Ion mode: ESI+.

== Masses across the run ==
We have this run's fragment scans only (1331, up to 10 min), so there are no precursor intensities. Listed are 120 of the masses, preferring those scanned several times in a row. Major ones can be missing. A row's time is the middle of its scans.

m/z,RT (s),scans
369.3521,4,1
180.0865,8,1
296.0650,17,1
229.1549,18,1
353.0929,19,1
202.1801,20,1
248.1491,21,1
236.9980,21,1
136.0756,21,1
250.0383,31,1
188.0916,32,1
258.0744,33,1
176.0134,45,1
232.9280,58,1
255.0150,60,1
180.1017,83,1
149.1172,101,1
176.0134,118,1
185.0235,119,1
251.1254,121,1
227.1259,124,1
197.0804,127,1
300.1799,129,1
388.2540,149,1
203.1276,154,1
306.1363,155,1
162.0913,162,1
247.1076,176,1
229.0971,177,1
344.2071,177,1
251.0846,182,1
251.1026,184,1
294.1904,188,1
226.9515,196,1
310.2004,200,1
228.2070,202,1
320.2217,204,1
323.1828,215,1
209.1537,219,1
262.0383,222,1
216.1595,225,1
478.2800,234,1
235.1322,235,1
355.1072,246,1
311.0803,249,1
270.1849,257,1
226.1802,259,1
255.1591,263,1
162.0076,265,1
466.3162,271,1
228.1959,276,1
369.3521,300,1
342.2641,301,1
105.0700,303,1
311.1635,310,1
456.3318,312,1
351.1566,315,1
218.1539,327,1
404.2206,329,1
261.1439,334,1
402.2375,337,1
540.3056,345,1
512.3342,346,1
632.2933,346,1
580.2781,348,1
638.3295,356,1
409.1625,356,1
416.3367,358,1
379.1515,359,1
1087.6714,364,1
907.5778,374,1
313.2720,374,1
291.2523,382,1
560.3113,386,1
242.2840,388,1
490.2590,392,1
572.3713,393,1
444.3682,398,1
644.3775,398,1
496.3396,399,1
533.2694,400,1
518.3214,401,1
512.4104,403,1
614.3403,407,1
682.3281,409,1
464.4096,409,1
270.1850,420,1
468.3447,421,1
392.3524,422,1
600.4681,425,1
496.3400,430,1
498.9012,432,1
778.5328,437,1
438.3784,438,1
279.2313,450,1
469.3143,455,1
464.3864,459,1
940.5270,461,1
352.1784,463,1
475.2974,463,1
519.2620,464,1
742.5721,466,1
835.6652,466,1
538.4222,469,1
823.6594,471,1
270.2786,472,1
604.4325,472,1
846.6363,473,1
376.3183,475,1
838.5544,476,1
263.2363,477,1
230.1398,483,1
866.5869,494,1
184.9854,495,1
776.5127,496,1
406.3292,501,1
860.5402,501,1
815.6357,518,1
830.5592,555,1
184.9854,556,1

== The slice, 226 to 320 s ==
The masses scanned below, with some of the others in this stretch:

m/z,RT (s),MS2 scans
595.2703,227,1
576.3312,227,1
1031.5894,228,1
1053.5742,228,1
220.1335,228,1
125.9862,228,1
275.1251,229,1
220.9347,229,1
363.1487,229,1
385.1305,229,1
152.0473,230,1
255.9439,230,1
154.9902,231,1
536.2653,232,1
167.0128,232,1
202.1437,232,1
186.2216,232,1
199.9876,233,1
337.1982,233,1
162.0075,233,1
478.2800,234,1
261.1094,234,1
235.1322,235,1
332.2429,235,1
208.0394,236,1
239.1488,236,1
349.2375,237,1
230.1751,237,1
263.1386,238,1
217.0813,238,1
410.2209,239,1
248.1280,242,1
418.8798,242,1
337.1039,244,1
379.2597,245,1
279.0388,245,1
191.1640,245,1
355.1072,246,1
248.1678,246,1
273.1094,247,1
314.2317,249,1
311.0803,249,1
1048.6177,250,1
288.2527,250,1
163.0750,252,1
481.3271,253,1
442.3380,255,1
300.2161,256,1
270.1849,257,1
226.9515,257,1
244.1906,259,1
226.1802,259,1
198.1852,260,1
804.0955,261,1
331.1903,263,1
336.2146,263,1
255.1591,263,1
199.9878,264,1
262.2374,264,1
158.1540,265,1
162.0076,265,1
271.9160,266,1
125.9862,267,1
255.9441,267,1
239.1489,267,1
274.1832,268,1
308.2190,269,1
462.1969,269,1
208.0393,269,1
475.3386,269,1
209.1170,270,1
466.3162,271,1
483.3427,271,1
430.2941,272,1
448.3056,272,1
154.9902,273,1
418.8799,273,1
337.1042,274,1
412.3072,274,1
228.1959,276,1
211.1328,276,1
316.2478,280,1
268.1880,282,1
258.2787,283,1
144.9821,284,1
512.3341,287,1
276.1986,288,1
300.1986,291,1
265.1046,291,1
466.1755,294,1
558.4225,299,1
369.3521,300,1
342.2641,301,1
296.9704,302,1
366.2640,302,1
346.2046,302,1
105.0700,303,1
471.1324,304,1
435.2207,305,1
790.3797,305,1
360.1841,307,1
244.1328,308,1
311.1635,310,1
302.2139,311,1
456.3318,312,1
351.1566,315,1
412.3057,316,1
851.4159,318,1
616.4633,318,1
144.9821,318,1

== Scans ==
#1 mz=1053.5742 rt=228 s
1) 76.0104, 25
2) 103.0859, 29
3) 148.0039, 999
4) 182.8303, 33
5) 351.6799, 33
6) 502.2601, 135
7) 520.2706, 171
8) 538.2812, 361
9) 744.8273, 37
Ion formula C52H90N2NaO14S2+; adduct and structure open. This scan alone may not settle the call.

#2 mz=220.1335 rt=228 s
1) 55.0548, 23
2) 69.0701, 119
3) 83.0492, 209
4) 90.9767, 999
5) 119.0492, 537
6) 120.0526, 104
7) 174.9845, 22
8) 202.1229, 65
Best ion formula, uncertain: C13H18NO2+. Some main peaks are unassigned, so the spectrum may be mixed.

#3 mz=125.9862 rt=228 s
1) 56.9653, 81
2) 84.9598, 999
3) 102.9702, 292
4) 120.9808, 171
Probably not a sample metabolite as such: calcium adduct ion, CaC3H4NO2+.

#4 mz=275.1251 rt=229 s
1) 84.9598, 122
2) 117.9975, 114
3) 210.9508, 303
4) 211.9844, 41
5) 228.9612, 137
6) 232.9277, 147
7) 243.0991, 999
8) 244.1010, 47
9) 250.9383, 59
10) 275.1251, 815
Best ion formula, uncertain: C14H20NaO4+.
Fragment ions:
  243.0991 = C13H16NaO3+ (CH4O lost)
  275.1251 = precursor

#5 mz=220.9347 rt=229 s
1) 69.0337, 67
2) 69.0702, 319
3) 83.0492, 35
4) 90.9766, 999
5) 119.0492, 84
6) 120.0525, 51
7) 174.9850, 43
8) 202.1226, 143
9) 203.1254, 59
Unknown.

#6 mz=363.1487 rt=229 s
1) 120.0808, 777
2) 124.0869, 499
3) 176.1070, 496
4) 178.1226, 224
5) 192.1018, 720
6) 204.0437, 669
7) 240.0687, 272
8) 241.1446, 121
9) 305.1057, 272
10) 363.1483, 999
Likely formula C17H22N4O3S ([M+H]+, ion C17H23N4O3S+).
Fragment ions:
  120.0808 = C8H10N+
  124.0869 = C6H10N3+
  176.1070 = C11H14NO+ (C6H9N3O2S lost)
  178.1226 = C11H16NO+ (C6H7N3O2S lost)
  192.1018 = C11H14NO2+ (C6H9N3OS lost)
  240.0687 = C11H14NO3S+ (C6H9N3 lost)
  241.1446 = C14H17N4+ (C3H6O3S lost)
  305.1057 = C14H17N4O2S+ (C3H6O lost)
  363.1483 = precursor
Structure candidates for C17H22N4O3S [M+H]+, most likely first:
  CC(=O)CC(C)Nc1ccc(S(=O)(=O)Nc2nc(C)cc(C)n2)cc1 (in silico): 0.08
  CCC(=O)C(C)Nc1ccc(S(=O)(=O)Nc2nc(C)cc(C)n2)cc1 (in silico): 0.03
  not listed: 0.89

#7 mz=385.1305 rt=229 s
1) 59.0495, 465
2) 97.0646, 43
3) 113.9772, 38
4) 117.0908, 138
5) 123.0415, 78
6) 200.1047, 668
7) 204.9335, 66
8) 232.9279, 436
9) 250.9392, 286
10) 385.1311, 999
Appears at about the same time as scan 6, and together they fit one molecule, C17H22N4O3S, as [M+H]+ there and [M+Na]+ here. That would make the ion C17H22N4NaO3S+.
Fragment ions:
  59.0495 = C3H7O+
  97.0646 = C6H9O+
  117.0908 = C6H13O2+
  123.0415 = C5H8NaO2+
  200.1047 = C11H15NNaO+ (C6H7N3O2S lost)
  385.1311 = precursor

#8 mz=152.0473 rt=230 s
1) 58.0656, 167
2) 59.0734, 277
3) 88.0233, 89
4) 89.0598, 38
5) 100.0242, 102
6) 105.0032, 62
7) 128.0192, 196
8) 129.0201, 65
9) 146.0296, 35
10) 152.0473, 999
Best ion formula, uncertain: C6H11KNO+. This ion alone may not settle the call.

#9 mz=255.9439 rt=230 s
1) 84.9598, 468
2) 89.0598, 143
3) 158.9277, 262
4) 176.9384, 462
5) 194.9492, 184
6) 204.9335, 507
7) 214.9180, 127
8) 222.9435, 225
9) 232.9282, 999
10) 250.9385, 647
Reads as inorganic or metal-containing ion.

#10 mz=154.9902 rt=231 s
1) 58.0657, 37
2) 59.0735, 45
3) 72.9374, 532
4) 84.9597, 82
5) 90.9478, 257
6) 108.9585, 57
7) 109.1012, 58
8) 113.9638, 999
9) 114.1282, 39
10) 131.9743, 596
Reads as inorganic or metal-containing ion.

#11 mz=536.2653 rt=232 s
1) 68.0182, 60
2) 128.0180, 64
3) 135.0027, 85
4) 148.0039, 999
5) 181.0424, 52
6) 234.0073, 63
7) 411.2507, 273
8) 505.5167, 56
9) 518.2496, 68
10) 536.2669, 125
Likely formula C26H43NO7S ([M+Na]+, ion C26H43NNaO7S+). Class: Steroids and steroid derivatives. This ion alone may not settle the call.
Fragment ions:
  234.0073 = C7H8NO6S+
  411.2507 = C24H36NaO4+ (C2H7NO3S lost)
  536.2669 = precursor

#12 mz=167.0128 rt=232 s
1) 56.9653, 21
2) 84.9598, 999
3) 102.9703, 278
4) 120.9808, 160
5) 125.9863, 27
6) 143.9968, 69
Reads as inorganic or metal-containing ion.

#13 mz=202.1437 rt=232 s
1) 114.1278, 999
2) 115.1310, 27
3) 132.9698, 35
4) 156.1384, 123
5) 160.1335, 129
[M+H]+ of C10H19NO3, probably N-Acetylaminooctanoic acid, CCCCCCC(NC(C)=O)C(=O)O. Class: Carboxylic acids and derivatives.
Fragment ions:
  114.1278 = C7H16N+ (C3H4O3 lost)
  156.1384 = C9H18NO+ (CH2O2 lost)
  160.1335 = C8H18NO2+ (C2H2O lost)
Structure candidates for C10H19NO3 [M+H]+, most likely first:
  N-Acetylaminooctanoic acid, CCCCCCC(NC(C)=O)C(=O)O: 0.73
  not listed: 0.27

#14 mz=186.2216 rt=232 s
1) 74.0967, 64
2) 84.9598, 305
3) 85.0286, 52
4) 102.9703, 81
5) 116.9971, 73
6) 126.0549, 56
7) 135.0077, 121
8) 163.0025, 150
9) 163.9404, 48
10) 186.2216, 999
Best ion formula, uncertain: C12H28N+. This spectrum alone may not be enough to confirm it.

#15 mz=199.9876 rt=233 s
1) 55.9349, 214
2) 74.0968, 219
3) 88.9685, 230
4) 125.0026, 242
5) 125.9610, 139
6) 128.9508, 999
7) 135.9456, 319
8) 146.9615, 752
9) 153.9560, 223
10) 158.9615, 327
Reads as inorganic or metal-containing ion.

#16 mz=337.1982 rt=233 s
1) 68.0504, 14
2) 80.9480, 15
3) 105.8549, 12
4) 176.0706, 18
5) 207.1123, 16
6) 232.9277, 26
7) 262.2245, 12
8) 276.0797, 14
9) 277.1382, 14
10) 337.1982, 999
Ion formula C17H30NaO5+; adduct and structure open. This ion alone may not settle the call.

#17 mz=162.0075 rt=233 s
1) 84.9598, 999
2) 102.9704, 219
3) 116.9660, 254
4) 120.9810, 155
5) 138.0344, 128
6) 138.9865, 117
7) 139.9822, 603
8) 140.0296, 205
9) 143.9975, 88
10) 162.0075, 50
Reads as inorganic or metal-containing ion.

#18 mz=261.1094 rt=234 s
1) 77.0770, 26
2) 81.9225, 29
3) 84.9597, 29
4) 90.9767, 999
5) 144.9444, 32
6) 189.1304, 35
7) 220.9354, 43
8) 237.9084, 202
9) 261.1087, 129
Reads as inorganic or metal-containing ion.

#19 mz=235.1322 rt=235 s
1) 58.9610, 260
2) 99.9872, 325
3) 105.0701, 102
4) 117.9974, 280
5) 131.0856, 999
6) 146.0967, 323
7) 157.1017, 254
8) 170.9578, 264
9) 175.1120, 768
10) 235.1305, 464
Ion formula C14H19O3+; adduct and structure open. This scan alone may not settle the call.
Fragment ions:
  105.0701 = C8H9+ (C6H10O3 lost)
  131.0856 = C10H11+ (C4H8O3 lost)
  157.1017 = C12H13+ (C2H6O3 lost)
  175.1120 = C12H15O+ (C2H4O2 lost)
  235.1305 = precursor

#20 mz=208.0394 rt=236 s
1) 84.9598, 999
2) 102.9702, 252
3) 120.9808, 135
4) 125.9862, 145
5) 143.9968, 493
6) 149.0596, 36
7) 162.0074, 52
Probably not a sample metabolite as such: calcium adduct ion, CaC7H10N3O2+.

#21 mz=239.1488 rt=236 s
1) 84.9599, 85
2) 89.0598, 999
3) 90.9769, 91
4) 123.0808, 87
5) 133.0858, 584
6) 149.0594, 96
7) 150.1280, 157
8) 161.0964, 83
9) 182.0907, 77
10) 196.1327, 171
Tentatively pentaethylene glycol, OCCOCCOCCOCCOCCO (C10H22O6, [M+H]+).
Fragment ions:
  89.0598 = C4H9O2+ (C6H14O4 lost)
  123.0808 = C8H11O+
  133.0858 = C6H13O3+ (C4H10O3 lost)
Structure candidates for C10H22O6 [M+H]+, most likely first:
  pentaethylene glycol, OCCOCCOCCOCCOCCO: 0.60
  not listed: 0.40

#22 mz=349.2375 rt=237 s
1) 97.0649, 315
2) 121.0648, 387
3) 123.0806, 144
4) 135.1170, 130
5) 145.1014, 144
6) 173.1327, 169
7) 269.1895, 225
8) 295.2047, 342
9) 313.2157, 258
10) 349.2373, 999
Tentatively 20beta-dihydrocorticosterone, CC12CCC(=O)C=C1CCC1C2C(O)CC2(C)C(C(O)CO)CCC12 (C21H32O4, [M+H]+). Class: Steroids and steroid derivatives.
Fragment ions:
  97.0649 = C6H9O+
  121.0648 = C8H9O+
  123.0806 = C8H11O+
  135.1170 = C10H15+
  145.1014 = C11H13+
  173.1327 = C13H17+ (C8H16O4 lost)
  269.1895 = C19H25O+
  295.2047 = C21H27O+ (3 H2O lost)
  313.2157 = C21H29O2+ (2 H2O lost)
  349.2373 = precursor
Structure candidates for C21H32O4 [M+H]+, most likely first:
  20beta-dihydrocorticosterone, CC12CCC(=O)C=C1CCC1C2C(O)CC2(C)C(C(O)CO)CCC12: 0.53
  CC12CCC3C(CCC4=CC(=O)CC(O)C43C)C1CCC2C(O)CO: 0.05
  not listed: 0.42

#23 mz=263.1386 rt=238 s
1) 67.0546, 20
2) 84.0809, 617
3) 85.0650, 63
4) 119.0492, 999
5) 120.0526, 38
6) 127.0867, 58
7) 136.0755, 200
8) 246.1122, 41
Best ion formula, uncertain: C14H19N2O3+. This spectrum alone may not be enough to confirm it.
Fragment ions:
  84.0809 = C5H10N+ (C9H9NO3 lost)
  85.0650 = C5H9O+ (C9H10N2O2 lost)
  119.0492 = C8H7O+ (C6H12N2O2 lost)
  127.0867 = C6H11N2O+ (C8H8O2 lost)
  136.0755 = C8H10NO+ (C6H9NO2 lost)
  246.1122 = C14H16NO3+ (NH3 lost)

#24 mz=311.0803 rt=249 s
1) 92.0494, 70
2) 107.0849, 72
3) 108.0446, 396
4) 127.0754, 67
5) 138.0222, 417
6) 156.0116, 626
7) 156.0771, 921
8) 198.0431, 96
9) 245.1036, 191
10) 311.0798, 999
[M+H]+ of C12H14N4O4S, probably Sulfadimethoxine, COc1cc(NS(=O)(=O)c2ccc(N)cc2)nc(OC)n1. Class: Benzene and substituted derivatives.
Fragment ions:
  92.0494 = C6H6N+ (*c1ccc(N)cc1)
  107.0849 = C8H11+
  108.0446 = C6H6NO+
  127.0754 = C7H11O2+ (C5H4N4O2S lost)
  138.0222 = C3H8NO3S+ (C9H7N3O lost)
  156.0116 = C6H6NO2S+ (*S(=O)(=O)c1ccc(N)cc1)
  156.0771 = C6H10N3O2+ (*Nc1cc(OC)nc(OC)n1)
  198.0431 = C11H6N2O2+•
  245.1036 = C12H13N4O2+ (H2O2S lost)
  311.0798 = precursor
Structure candidates for C12H14N4O4S [M+H]+, most likely first:
  Sulfadimethoxine, COc1cc(NS(=O)(=O)c2ccc(N)cc2)nc(OC)n1: 0.75
  sulphamoprine, COc1cc(OC)nc(NS(=O)(=O)c2ccc(N)cc2)n1: 0.09
  Sulfadoxine, COc1ncnc(NS(=O)(=O)c2ccc(N)cc2)c1OC: 0.05
  not listed: 0.11

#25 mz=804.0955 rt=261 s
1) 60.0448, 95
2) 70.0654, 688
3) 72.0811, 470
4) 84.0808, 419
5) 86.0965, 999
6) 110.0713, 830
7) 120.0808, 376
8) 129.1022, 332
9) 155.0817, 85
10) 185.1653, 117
Low-mass fragments fit 155.0817 C7H11N2O2+, 129.1022 C6H13N2O+, 120.0808 C8H10N+, 110.0713 C5H8N3+, 86.0965 C5H12N+, 84.0808 C5H10N+, 72.0811 C4H10N+, 70.0654 C4H8N+, 60.0448 C2H6NO+. Commonly read as 120.0808 (phenylalanine immonium), 110.0713 (histidine immonium), 86.0965 (leucine or isoleucine immonium), though other structures fit.

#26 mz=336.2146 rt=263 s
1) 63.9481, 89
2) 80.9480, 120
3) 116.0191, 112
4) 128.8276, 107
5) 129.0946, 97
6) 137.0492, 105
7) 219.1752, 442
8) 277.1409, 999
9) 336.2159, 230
Probably CAR 10:1, C17H31NO4, as [M+Na]+. This ion alone may not settle the call.
Fragment ions:
  219.1752 = C15H23O+
  277.1409 = C14H22NaO4+ (C3H9N lost)
  336.2159 = precursor

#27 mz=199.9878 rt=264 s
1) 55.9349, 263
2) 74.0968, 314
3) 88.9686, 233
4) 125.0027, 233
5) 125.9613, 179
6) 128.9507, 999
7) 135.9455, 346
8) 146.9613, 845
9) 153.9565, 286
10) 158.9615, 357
Reads as inorganic or metal-containing ion.

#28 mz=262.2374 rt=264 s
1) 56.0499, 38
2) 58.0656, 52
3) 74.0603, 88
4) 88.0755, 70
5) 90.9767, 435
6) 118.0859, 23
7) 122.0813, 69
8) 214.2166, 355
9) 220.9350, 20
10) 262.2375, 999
Ion formula C14H32NO3+; adduct and structure open. Class: Organonitrogen compounds.
Fragment ions:
  56.0499 = C3H6N+
  58.0656 = C3H8N+
  74.0603 = C3H8NO+ (C11H24O2 lost)
  88.0755 = C4H10NO+ (C10H22O2 lost)
  118.0859 = C5H12NO2+ (C9H20O lost)
  122.0813 = C4H12NO3+ (C10H20 lost)
  214.2166 = C13H28NO+ (CH4O2 lost)
  262.2375 = precursor
Structure candidates for C14H32NO3 [M]+, most likely first:
  CCCCCCCCCC[N+](O)(CCO)CCO (in silico): 0.15
  not listed: 0.85

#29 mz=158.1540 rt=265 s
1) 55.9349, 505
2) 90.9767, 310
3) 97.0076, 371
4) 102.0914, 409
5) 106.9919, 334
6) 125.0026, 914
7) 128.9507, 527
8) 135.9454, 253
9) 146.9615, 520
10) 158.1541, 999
Likely formula C9H19NO ([M+H]+, ion C9H20NO+). Some main peaks are unassigned, so the spectrum may be mixed.

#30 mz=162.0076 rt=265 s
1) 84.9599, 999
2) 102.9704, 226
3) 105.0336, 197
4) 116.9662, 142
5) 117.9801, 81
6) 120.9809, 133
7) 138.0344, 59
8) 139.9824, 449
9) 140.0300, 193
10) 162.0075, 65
Reads as inorganic or metal-containing ion.

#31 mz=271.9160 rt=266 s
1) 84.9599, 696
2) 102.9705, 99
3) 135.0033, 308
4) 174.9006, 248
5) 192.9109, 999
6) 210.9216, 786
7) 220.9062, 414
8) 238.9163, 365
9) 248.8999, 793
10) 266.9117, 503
Reads as inorganic or metal-containing ion.

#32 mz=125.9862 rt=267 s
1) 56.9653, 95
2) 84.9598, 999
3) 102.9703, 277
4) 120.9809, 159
Probably not a sample metabolite as such: calcium adduct ion, CaC3H4NO2+.

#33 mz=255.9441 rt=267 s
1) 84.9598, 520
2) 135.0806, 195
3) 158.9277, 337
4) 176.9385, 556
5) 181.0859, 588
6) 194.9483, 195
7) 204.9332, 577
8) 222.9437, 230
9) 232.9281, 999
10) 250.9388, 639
Reads as inorganic or metal-containing ion.

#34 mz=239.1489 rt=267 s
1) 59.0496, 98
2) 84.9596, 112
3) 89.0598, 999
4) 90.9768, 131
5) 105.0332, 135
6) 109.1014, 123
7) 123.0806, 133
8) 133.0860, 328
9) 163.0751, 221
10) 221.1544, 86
Tentatively pentaethylene glycol, OCCOCCOCCOCCOCCO (C10H22O6, [M+H]+).
Fragment ions:
  59.0496 = C3H7O+ (C7H16O5 lost)
  89.0598 = C4H9O2+ (C6H14O4 lost)
  105.0332 = C7H5O+
  109.1014 = C8H13+
  123.0806 = C8H11O+
  133.0860 = C6H13O3+ (C4H10O3 lost)
Structure candidates for C10H22O6 [M+H]+, most likely first:
  pentaethylene glycol, OCCOCCOCCOCCOCCO: 0.59
  not listed: 0.41

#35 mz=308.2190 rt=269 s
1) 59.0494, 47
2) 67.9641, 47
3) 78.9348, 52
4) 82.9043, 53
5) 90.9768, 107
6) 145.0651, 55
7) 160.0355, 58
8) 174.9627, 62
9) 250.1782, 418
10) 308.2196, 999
Best ion formula, uncertain: C16H31NNaO3+.
Fragment ions:
  59.0494 = C3H7O+
  250.1782 = C13H25NNaO2+ (C3H6O lost)
  308.2196 = precursor
Structure candidates for C16H31NO3 [M+Na]+, most likely first:
  Gly-C14:0, CCCCCCCCCCCCCC(=O)NCC(=O)O: 0.29
  not listed: 0.71

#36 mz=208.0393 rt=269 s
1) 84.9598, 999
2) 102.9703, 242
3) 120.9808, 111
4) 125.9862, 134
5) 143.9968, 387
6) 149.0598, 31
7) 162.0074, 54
Probably not a sample metabolite as such: calcium adduct ion, CaC7H10N3O2+.

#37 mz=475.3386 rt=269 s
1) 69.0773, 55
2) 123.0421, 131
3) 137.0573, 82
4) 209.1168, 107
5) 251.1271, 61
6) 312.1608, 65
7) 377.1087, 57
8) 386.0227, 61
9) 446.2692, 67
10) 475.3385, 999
Ion formula C27H48NaO5+; adduct and structure open. This ion alone may not settle the call.

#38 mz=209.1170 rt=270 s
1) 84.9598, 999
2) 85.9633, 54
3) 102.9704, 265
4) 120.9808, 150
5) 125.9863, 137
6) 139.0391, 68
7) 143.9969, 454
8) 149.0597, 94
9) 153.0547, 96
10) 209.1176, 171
Best ion formula, uncertain: C12H17O3+. This ion alone may not settle the call. Some main peaks are unassigned, so the spectrum may be mixed.

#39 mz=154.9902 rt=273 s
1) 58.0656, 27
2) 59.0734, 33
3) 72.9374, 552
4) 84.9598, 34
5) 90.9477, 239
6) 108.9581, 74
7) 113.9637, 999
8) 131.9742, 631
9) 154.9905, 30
Reads as inorganic or metal-containing ion.

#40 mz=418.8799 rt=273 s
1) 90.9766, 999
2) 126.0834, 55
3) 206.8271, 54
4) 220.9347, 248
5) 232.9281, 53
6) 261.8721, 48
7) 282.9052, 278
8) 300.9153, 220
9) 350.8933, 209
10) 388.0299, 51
Reads as inorganic or metal-containing ion.

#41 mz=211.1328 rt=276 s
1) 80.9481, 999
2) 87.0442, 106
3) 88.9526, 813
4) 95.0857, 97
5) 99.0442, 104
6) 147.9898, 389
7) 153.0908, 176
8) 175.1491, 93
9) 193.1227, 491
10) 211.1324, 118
Best ion formula, uncertain: C12H19O3+. Some main peaks are unassigned, so the spectrum may be mixed.

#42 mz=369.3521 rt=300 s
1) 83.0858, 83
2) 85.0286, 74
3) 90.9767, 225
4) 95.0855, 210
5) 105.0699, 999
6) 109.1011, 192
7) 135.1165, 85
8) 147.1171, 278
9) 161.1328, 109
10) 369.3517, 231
Ion formula C27H45+; adduct and structure open. Class: Steroids and steroid derivatives. This scan alone may not settle the call.
Fragment ions:
  83.0858 = C6H11+
  95.0855 = C7H11+
  105.0699 = C8H9+
  109.1011 = C8H13+
  135.1165 = C10H15+
  147.1171 = C11H15+
  161.1328 = C12H17+
  369.3517 = precursor
Structure candidates, most likely first:
  Cholestan-3-One, CC(C)CCCC(C)C1CCC2C3CCC4CC(=O)CCC4(C)C3CCC12C as [M+H-H2O]+: 0.16
  5-beta-cholestan-3-beta,6-beta-diol, CC(C)CCCC(C)C1CCC2C3CC(O)C4CC(O)CCC4(C)C3CCC12C as [M+H-2H2O]+: 0.06
  5beta-cholestane-3alpha,7alpha-diol, CC(C)CCCC(C)C1CCC2C3C(O)CC4CC(O)CCC4(C)C3CCC12C as [M+H-2H2O]+: 0.06
  5alpha-Hydroxycholesterol, CC(C)CCCC(C)C1CCC2C3CCC4(O)CC(O)CCC4(C)C3CCC12C as [M+H-2H2O]+: 0.05
  CC(C)CCCC(C)C1CCC2C3CCC4CC(O)CC(O)C4(C)C3CCC12C as [M+H-2H2O]+: 0.05
  not listed: 0.62

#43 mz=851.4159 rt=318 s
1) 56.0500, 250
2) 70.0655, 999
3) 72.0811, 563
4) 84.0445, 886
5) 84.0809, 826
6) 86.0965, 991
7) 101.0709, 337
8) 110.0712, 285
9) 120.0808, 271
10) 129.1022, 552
Low-mass fragments fit 129.1022 C6H13N2O+, 120.0808 C8H10N+, 110.0712 C5H8N3+, 101.0709 C4H9N2O+, 86.0965 C5H12N+, 84.0809 C5H10N+, 84.0445 C4H6NO+, 72.0811 C4H10N+, 70.0655 C4H8N+, 56.0500 C3H6N+. Commonly read as 120.0808 (phenylalanine immonium), 110.0712 (histidine immonium), 86.0965 (leucine or isoleucine immonium), though other structures fit.

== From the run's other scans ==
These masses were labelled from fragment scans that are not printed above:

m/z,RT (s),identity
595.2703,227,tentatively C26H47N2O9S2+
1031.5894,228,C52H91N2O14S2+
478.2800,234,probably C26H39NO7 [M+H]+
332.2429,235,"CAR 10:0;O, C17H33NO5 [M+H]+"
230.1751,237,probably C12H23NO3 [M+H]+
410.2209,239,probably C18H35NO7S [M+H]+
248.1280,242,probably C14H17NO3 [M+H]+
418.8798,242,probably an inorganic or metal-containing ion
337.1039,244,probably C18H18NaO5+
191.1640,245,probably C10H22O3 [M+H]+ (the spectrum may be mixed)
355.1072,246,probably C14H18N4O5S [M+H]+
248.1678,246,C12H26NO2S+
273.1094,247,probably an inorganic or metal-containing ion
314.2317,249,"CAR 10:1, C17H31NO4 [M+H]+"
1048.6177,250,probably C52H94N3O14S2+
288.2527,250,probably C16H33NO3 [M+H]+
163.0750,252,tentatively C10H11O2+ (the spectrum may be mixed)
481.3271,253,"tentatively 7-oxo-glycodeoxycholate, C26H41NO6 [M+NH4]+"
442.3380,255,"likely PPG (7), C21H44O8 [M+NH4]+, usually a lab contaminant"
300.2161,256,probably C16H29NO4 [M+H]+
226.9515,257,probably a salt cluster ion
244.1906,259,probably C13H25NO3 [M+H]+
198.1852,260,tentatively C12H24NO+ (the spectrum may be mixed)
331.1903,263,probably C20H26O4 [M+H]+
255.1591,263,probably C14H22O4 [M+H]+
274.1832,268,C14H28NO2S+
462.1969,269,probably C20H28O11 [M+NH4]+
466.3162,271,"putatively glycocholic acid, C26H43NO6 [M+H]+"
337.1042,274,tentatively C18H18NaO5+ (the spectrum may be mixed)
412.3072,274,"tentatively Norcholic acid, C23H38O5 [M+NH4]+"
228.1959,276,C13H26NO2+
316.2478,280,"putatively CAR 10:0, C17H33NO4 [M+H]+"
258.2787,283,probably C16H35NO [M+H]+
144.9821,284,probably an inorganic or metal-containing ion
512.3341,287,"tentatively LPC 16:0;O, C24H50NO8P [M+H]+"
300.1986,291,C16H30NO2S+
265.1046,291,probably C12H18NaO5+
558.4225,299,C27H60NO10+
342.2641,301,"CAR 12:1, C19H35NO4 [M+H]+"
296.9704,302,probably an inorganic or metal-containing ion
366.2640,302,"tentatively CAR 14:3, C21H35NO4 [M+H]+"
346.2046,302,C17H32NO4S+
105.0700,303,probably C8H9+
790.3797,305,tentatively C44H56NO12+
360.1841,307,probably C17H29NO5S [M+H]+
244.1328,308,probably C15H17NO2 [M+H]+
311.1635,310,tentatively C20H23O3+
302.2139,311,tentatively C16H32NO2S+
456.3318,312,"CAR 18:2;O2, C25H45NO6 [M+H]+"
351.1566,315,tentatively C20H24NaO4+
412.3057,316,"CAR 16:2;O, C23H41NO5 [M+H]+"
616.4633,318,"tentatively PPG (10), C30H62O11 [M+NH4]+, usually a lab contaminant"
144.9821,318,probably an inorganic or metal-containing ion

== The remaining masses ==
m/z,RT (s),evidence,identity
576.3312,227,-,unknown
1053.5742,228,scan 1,probably C52H90N2NaO14S2+
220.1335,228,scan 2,tentatively C13H18NO2+ (the spectrum may be mixed)
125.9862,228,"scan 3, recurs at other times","probably a calcium adduct ion (perhaps background, or a peak's tail)"
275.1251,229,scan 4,tentatively C14H20NaO4+
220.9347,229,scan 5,unknown
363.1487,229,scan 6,probably C17H22N4O3S [M+H]+
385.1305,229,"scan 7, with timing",probably [M+Na]+ of the molecule that gives 363.1487 (C17H22N4O3S)
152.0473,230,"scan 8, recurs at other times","tentatively C6H11KNO+ (perhaps background, or a peak's tail)"
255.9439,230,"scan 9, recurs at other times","probably an inorganic or metal-containing ion (perhaps background, or a peak's tail)"
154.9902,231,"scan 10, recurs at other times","probably an inorganic or metal-containing ion (perhaps background, or a peak's tail)"
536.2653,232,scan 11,probably C26H43NO7S [M+Na]+
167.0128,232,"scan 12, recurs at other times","probably an inorganic or metal-containing ion (perhaps background, or a peak's tail)"
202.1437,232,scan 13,"likely N-Acetylaminooctanoic acid, C10H19NO3 [M+H]+"
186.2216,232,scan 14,tentatively C12H28N+
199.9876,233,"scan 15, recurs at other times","probably an inorganic or metal-containing ion (perhaps background, or a peak's tail)"
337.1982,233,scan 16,probably C17H30NaO5+
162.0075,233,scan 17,probably an inorganic or metal-containing ion
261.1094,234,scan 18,probably an inorganic or metal-containing ion
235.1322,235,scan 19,probably C14H19O3+
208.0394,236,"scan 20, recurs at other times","probably a calcium adduct ion (perhaps background, or a peak's tail)"
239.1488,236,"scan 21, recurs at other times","tentatively pentaethylene glycol, C10H22O6 [M+H]+, usually a lab contaminant (perhaps background, or a peak's tail)"
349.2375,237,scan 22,"tentatively 20beta-dihydrocorticosterone, C21H32O4 [M+H]+"
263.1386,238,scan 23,tentatively C14H19N2O3+
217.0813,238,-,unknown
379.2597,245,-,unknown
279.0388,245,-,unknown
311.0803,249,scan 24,"likely Sulfadimethoxine, C12H14N4O4S [M+H]+, often an added standard"
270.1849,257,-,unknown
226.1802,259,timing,probably [M+H-H2O]+ of the molecule that gives 244.1906 (C13H25NO3)
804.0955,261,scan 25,unknown
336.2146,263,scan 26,"likely CAR 10:1, C17H31NO4 [M+Na]+"
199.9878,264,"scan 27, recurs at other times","probably an inorganic or metal-containing ion (perhaps background, or a peak's tail)"
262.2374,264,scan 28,C14H32NO3+
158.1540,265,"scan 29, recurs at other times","probably C9H19NO [M+H]+ (the spectrum may be mixed) (perhaps background, or a peak's tail)"
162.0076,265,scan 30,probably an inorganic or metal-containing ion
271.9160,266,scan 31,probably an inorganic or metal-containing ion
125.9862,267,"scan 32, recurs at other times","probably a calcium adduct ion (perhaps background, or a peak's tail)"
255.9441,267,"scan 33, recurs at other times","probably an inorganic or metal-containing ion (perhaps background, or a peak's tail)"
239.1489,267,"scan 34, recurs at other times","tentatively pentaethylene glycol, C10H22O6 [M+H]+, usually a lab contaminant (perhaps background, or a peak's tail)"
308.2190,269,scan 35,tentatively C16H31NNaO3+
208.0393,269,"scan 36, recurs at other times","probably a calcium adduct ion (perhaps background, or a peak's tail)"
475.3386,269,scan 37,probably C27H48NaO5+
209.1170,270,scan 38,tentatively C12H17O3+ (the spectrum may be mixed)
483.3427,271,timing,probably [M+NH4]+ of the molecule that gives 466.3162 (putatively glycocholic acid)
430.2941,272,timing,probably [M+H-2H2O]+ of the molecule that gives 466.3162 (putatively glycocholic acid)
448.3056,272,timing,probably [M+H-H2O]+ of the molecule that gives 466.3162 (putatively glycocholic acid)
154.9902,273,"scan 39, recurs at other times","probably an inorganic or metal-containing ion (perhaps background, or a peak's tail)"
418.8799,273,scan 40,probably an inorganic or metal-containing ion
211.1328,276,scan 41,tentatively C12H19O3+ (the spectrum may be mixed)
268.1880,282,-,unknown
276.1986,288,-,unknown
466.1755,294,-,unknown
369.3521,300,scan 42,probably C27H45+
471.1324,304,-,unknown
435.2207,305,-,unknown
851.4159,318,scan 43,unknown

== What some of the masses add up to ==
- At 229 s, 2 masses probably come from one molecule, C17H22N4O3S: 363.1487 [M+H]+ and 385.1305 [M+Na]+.
- At 259 s, 2 masses probably come from one molecule, C13H25NO3: 244.1906 [M+H]+ and 226.1802 [M+H-H2O]+.
- At 271 s, 4 masses probably come from one molecule, putatively glycocholic acid (C26H43NO6): 466.3162 [M+H]+, 483.3427 [M+NH4]+, 448.3056 [M+H-H2O]+ and 430.2941 [M+H-2H2O]+.